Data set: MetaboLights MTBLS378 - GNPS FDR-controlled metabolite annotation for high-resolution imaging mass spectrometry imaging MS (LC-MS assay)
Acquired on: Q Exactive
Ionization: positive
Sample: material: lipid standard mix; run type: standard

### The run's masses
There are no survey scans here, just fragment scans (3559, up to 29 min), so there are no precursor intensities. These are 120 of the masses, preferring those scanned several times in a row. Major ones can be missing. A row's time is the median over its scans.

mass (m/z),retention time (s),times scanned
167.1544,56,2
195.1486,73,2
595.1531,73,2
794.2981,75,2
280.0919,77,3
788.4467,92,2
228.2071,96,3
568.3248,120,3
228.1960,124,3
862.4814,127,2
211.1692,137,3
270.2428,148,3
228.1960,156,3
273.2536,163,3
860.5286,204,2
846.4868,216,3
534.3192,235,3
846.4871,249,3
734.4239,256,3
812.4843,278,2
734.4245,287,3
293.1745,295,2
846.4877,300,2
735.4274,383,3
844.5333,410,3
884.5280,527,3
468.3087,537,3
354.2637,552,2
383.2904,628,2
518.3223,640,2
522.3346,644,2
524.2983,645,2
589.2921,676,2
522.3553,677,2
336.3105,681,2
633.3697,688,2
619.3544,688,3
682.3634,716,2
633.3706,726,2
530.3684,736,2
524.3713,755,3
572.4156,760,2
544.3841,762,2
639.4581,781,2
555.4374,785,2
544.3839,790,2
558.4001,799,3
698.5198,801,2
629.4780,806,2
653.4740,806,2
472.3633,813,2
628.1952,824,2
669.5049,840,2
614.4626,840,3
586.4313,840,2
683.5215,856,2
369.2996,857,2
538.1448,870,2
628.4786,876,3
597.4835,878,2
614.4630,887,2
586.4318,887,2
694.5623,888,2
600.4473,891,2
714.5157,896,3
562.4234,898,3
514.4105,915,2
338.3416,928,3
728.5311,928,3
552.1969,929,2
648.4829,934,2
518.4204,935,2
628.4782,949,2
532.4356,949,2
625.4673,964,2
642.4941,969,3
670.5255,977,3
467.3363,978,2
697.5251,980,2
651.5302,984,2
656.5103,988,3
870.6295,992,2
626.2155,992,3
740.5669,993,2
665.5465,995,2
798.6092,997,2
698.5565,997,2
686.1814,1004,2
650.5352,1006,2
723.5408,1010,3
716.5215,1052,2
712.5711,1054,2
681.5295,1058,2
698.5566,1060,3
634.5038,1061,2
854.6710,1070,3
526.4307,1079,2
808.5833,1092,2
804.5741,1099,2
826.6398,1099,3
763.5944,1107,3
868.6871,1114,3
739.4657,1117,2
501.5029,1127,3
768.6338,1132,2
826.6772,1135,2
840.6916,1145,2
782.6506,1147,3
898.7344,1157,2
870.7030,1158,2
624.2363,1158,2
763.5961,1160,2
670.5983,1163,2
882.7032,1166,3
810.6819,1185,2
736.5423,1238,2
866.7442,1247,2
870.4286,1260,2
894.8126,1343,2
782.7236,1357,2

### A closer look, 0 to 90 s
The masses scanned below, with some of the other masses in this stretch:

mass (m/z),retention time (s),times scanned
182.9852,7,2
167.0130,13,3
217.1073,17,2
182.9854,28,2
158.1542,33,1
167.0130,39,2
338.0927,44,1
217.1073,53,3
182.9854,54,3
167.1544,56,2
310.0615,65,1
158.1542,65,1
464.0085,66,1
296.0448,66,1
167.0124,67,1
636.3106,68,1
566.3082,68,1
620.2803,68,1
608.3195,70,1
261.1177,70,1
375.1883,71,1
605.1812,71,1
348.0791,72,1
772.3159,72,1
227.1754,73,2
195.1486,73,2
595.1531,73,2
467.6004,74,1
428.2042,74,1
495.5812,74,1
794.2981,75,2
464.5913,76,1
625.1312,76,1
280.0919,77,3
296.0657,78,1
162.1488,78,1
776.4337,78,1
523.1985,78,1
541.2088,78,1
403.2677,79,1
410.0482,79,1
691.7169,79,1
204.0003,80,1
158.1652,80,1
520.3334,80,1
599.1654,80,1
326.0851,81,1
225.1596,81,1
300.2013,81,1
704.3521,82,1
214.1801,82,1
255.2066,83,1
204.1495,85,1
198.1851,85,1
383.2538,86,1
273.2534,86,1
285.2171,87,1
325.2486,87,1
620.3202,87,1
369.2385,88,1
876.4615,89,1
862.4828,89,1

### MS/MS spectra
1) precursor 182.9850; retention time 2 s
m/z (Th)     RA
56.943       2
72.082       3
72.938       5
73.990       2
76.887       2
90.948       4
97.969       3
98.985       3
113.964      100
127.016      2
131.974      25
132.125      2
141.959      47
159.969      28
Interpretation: Likely inorganic or metal-containing ion. Estimated probability 0.80.

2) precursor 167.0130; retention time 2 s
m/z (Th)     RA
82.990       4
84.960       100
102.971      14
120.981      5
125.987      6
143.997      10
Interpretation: Likely inorganic or metal-containing ion. Estimated probability 0.80.

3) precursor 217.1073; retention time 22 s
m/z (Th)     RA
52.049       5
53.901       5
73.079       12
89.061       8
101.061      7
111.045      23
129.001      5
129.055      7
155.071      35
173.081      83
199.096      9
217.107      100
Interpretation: [M+H]+ of C10H16O5; best candidate, uncertain: Lactone G (AA-DEG), O=C1CCCCC(=O)OCCOCCO1. A better scan would help confirm this. Estimated probability 0.58.
Peak formulas, by exact mass:
  217.107 C10H17O5+ precursor
  199.096 C10H15O4+ loss of H2O
  173.081 C8H13O4+ loss of C2H4O
  155.071 C8H11O3+ loss of C2H6O2
  129.055 C6H9O3+ loss of C4H8O2
  111.045 C6H7O2+
  101.061 C5H9O2+
  89.061 C4H9O2+
Structure candidates for C10H16O5 [M+H]+, most likely first:
  Lactone G (AA-DEG), O=C1CCCCC(=O)OCCOCCO1: 0.58
  not listed: 0.42

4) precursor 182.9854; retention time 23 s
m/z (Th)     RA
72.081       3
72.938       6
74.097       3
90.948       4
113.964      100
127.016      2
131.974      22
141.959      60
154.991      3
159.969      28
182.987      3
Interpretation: Likely inorganic or metal-containing ion. Estimated probability 0.80.

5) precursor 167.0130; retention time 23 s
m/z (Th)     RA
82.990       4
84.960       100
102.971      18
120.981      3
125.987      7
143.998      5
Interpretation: Likely inorganic or metal-containing ion. Estimated probability 0.80.

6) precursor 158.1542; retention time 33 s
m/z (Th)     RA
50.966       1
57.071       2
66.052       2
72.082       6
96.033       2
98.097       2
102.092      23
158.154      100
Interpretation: Likely formula C9H19NO ([M+H]+, ion C9H20NO+). Estimated probability 0.95.
Peak formulas, by exact mass:
  158.154 C9H20NO+ precursor
  102.092 C5H12NO+ loss of C4H8
  98.097 C6H12N+ loss of C3H8O
  72.082 C4H10N+ loss of C5H10O
  57.071 C4H9+
Structure candidates for C9H19NO [M+H]+, most likely first:
  N,N-dibutylformamide, CCCCN(C=O)CCCC: 0.14
  3-methyl-N-(2-methylpropyl)butanamide, CC(C)CNC(=O)CC(C)C: 0.04
  not listed: 0.82

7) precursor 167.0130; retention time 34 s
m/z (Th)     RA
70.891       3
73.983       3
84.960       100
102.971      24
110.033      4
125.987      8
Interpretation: Likely inorganic or metal-containing ion. Estimated probability 0.80.

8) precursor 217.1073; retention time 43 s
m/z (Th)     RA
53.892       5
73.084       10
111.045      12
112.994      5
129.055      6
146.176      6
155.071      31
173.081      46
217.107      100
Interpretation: [M+H]+ of C10H16O5; best candidate, uncertain: Lactone G (AA-DEG), O=C1CCCCC(=O)OCCOCCO1. A better scan would help confirm this. Estimated probability 0.58.
Peak formulas, by exact mass:
  217.107 C10H17O5+ precursor
  173.081 C8H13O4+ loss of C2H4O
  155.071 C8H11O3+ loss of C2H6O2
  129.055 C6H9O3+ loss of C4H8O2
  111.045 C6H7O2+
Structure candidates for C10H16O5 [M+H]+, most likely first:
  Lactone G (AA-DEG), O=C1CCCCC(=O)OCCOCCO1: 0.58
  not listed: 0.42

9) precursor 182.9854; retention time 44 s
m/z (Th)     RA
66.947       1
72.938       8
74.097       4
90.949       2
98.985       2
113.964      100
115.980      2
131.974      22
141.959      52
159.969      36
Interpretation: Likely inorganic or metal-containing ion. Estimated probability 0.80.

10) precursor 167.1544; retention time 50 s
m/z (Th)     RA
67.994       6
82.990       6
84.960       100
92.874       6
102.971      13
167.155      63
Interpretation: Best ion formula, uncertain: C10H19N2+. Much of the strong signal is not assigned to this ion.

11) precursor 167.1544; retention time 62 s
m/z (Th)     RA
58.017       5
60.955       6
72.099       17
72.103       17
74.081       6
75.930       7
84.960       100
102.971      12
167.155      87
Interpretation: Best ion formula, uncertain: C10H19N2+. Much of the strong signal is not assigned to this ion.

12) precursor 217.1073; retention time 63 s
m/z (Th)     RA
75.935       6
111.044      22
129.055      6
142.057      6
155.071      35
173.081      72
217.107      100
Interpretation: [M+H]+ of C10H16O5; best candidate, uncertain: Lactone G (AA-DEG), O=C1CCCCC(=O)OCCOCCO1. A better scan would help confirm this. Estimated probability 0.57.
Peak formulas, by exact mass:
  217.107 C10H17O5+ precursor
  173.081 C8H13O4+ loss of C2H4O
  155.071 C8H11O3+ loss of C2H6O2
  129.055 C6H9O3+ loss of C4H8O2
  111.044 C6H7O2+
Structure candidates for C10H16O5 [M+H]+, most likely first:
  Lactone G (AA-DEG), O=C1CCCCC(=O)OCCOCCO1: 0.57
  not listed: 0.43

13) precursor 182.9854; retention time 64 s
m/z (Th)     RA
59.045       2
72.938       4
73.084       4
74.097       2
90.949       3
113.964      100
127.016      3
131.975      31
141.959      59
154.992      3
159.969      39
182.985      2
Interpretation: Likely inorganic or metal-containing ion. Estimated probability 0.80.

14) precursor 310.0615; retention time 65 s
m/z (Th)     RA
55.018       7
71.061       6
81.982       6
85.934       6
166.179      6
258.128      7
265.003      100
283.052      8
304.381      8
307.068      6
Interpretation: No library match. Formula: undetermined. Precursor loses C2H7N to 265.003. Low-mass fragments fit 55.018 C3H3O+.

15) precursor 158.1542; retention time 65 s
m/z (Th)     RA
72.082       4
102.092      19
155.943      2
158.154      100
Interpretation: Likely formula C9H19NO ([M+H]+, ion C9H20NO+). Estimated probability 0.92.
Peak formulas, by exact mass:
  158.154 C9H20NO+ precursor
  102.092 C5H12NO+ loss of C4H8
  72.082 C4H10N+ loss of C5H10O

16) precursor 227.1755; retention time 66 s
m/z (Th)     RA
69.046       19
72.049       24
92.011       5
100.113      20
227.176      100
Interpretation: Best ion formula, uncertain: C12H23N2O2+. Estimated probability 0.64.
Peak formulas, by exact mass:
  227.176 C12H23N2O2+ precursor
  100.113 C6H14N+
  69.046 C3H5N2+

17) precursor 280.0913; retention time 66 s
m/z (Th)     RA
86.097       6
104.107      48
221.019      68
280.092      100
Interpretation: [M+Na]+ of C8H20NO6P: Glycero-3-phosphocholine, C[N+](C)(C)CCOP(=O)([O-])OCC(O)CO. Estimated probability 0.98. Likely class: Glycerophospholipids.
Peak formulas, by exact mass:
  280.092 C8H20NNaO6P+ precursor
  221.019 C5H11NaO6P+ (piece *CCOP(=O)([O-])OCC(O)CO)
  104.107 C5H14NO+ choline
  86.097 C5H12N+
Structure candidates for C8H20NO6P [M+Na]+, most likely first:
  Glycero-3-phosphocholine, C[N+](C)(C)CCOP(=O)([O-])OCC(O)CO: 0.98
  not listed: 0.02

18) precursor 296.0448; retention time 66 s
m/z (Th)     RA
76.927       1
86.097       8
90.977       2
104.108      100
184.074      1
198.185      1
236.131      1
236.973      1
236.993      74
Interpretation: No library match. Formula: undetermined. Low-mass fragments fit 86.097 C5H12N+.

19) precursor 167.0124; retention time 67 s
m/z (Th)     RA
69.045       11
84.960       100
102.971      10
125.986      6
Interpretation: Likely inorganic or metal-containing ion. Estimated probability 0.65.

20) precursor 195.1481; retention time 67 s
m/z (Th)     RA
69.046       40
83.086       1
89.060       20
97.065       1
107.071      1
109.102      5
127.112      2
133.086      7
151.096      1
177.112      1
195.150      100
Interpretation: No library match. Formula: undetermined. Low-mass fragments fit 127.112 C8H15O+, 109.102 C8H13+.

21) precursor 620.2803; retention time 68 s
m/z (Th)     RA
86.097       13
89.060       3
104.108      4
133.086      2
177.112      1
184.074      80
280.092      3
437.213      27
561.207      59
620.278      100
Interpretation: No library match. Formula: undetermined. Precursor loses C3H9N to 561.207. Low-mass fragments fit 104.108 C5H14NO+, 86.097 C5H12N+.

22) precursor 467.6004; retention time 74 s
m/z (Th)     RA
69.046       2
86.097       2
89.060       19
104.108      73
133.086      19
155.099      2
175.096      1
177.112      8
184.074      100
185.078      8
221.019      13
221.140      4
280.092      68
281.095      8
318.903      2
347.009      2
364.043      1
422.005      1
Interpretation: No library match. Formula: undetermined. Low-mass fragments fit 133.086 C6H13O3+, 104.108 C5H14NO+, 89.060 C4H9O2+. Commonly read as 133.086 (polyethylene glycol unit), 104.108 (choline), 89.060 (polyethylene glycol unit), though other structures fit.

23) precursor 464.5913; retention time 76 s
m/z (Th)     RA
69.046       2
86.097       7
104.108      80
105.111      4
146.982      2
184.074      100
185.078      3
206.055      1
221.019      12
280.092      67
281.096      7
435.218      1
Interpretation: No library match. Formula: undetermined. Low-mass fragments fit 104.108 C5H14NO+, 86.097 C5H12N+. Commonly read as 104.108 (choline), though other structures fit.

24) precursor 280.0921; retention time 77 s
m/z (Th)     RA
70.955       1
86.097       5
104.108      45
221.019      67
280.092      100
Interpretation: [M+Na]+ of C8H20NO6P: Glycero-3-phosphocholine, C[N+](C)(C)CCOP(=O)([O-])OCC(O)CO. Estimated probability 0.98.
Peak formulas, by exact mass:
  280.092 C8H20NNaO6P+ precursor
  221.019 C5H11NaO6P+ (piece *CCOP(=O)([O-])OCC(O)CO)
  104.108 C5H14NO+ choline
  86.097 C5H12N+
Structure candidates for C8H20NO6P [M+Na]+, most likely first:
  Glycero-3-phosphocholine, C[N+](C)(C)CCOP(=O)([O-])OCC(O)CO: 0.98
  not listed: 0.02

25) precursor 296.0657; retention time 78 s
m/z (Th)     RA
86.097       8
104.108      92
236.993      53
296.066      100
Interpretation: Appears at about the same time as scan 17, and together they fit one molecule, C8H20NO6P, as [M+Na]+ there and [M+K]+ here. [M+K]+ of C8H20NO6P: Glycero-3-phosphocholine, C[N+](C)(C)CCOP(=O)([O-])OCC(O)CO. Estimated probability 0.95. Likely class: Glycerophospholipids.
Peak formulas, by exact mass:
  296.066 C8H20KNO6P+ precursor
  236.993 C5H11KO6P+ (piece *CCOP(=O)([O-])OCC(O)CO)
  104.108 C5H14NO+ choline
  86.097 C5H12N+
Structure candidates for C8H20NO6P [M+K]+, most likely first:
  Glycero-3-phosphocholine, C[N+](C)(C)CCOP(=O)([O-])OCC(O)CO: 0.95
  not listed: 0.05

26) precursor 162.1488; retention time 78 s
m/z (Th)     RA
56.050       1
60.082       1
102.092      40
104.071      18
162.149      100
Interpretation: Likely formula C8H19NO2 ([M+H]+, ion C8H20NO2+). Estimated probability 0.84.
Peak formulas, by exact mass:
  162.149 C8H20NO2+ precursor
  104.071 C4H10NO2+ loss of C4H10
  102.092 C5H12NO+ loss of C3H8O

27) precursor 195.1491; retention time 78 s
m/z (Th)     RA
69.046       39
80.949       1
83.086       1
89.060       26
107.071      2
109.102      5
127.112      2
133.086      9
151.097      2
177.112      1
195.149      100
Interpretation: The ion is C11H19N2O+. May be an in-source fragment. Estimated probability 0.92.
Peak formulas, by exact mass:
  195.149 C11H19N2O+ precursor
  127.112 C8H15O+ loss of C3H4N2
  109.102 C8H13+ loss of C3H6N2O
  69.046 C3H5N2+

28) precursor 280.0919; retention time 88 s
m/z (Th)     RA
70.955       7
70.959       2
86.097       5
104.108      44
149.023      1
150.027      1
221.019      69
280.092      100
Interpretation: [M+Na]+ of C8H20NO6P: Glycero-3-phosphocholine, C[N+](C)(C)CCOP(=O)([O-])OCC(O)CO. Estimated probability 0.98. Likely class: Glycerophospholipids.
Peak formulas, by exact mass:
  280.092 C8H20NNaO6P+ precursor
  221.019 C5H11NaO6P+ (piece *CCOP(=O)([O-])OCC(O)CO)
  104.108 C5H14NO+ choline
  86.097 C5H12N+
Structure candidates for C8H20NO6P [M+Na]+, most likely first:
  Glycero-3-phosphocholine, C[N+](C)(C)CCOP(=O)([O-])OCC(O)CO: 0.98
  not listed: 0.02

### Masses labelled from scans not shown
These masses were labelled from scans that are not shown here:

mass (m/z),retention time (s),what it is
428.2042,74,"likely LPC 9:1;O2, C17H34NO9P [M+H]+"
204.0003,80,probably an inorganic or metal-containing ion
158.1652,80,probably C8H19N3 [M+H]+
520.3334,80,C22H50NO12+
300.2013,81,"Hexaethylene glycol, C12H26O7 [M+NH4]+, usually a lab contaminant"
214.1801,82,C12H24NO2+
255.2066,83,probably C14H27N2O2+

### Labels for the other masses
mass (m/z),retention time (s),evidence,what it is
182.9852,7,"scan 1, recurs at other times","probably an inorganic or metal-containing ion (perhaps background, or a peak's tail)"
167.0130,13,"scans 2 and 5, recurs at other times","probably an inorganic or metal-containing ion (perhaps background, or a peak's tail)"
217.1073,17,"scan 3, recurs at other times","tentatively Lactone G (AA-DEG), C10H16O5 [M+H]+, usually a lab contaminant (perhaps background, or a peak's tail)"
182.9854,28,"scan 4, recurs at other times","probably an inorganic or metal-containing ion (perhaps background, or a peak's tail)"
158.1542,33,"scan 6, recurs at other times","probably C9H19NO [M+H]+ (perhaps background, or a peak's tail)"
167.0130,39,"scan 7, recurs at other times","probably an inorganic or metal-containing ion (perhaps background, or a peak's tail)"
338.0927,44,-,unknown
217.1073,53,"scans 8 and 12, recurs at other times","tentatively Lactone G (AA-DEG), C10H16O5 [M+H]+, usually a lab contaminant (perhaps background, or a peak's tail)"
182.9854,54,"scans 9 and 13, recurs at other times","probably an inorganic or metal-containing ion (perhaps background, or a peak's tail)"
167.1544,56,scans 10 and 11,tentatively C10H19N2+ (the spectrum may be mixed)
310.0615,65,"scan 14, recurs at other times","unknown (perhaps background, or a peak's tail)"
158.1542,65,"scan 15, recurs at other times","probably C9H19NO [M+H]+ (perhaps background, or a peak's tail)"
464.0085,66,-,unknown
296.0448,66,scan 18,unknown
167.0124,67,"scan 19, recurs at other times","probably an inorganic or metal-containing ion (perhaps background, or a peak's tail)"
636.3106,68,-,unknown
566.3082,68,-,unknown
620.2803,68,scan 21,unknown
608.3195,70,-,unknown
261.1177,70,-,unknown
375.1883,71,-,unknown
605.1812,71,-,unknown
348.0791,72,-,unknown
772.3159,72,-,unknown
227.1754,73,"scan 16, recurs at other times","tentatively C12H23N2O2+ (perhaps background, or a peak's tail)"
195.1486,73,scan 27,probably C11H19N2O+
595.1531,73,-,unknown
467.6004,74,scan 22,unknown
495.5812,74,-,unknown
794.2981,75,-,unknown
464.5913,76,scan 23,unknown
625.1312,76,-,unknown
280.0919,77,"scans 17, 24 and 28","Glycero-3-phosphocholine, C8H20NO6P [M+Na]+"
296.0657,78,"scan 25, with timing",probably [M+K]+ of the molecule that gives 280.0919 (Glycero-3-phosphocholine)
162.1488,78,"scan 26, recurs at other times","probably C8H19NO2 [M+H]+ (perhaps background, or a peak's tail)"
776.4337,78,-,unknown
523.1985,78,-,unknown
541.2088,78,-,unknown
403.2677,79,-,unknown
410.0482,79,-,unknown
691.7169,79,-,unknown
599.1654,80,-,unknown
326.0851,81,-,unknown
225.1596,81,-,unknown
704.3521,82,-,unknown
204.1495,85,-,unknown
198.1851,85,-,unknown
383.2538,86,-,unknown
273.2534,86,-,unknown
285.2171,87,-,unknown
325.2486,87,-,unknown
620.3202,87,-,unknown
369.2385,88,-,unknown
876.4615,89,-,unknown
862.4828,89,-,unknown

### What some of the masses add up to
- At 77 s, 2 masses probably come from one molecule, Glycero-3-phosphocholine (C8H20NO6P): 280.0919 [M+Na]+ and 296.0657 [M+K]+.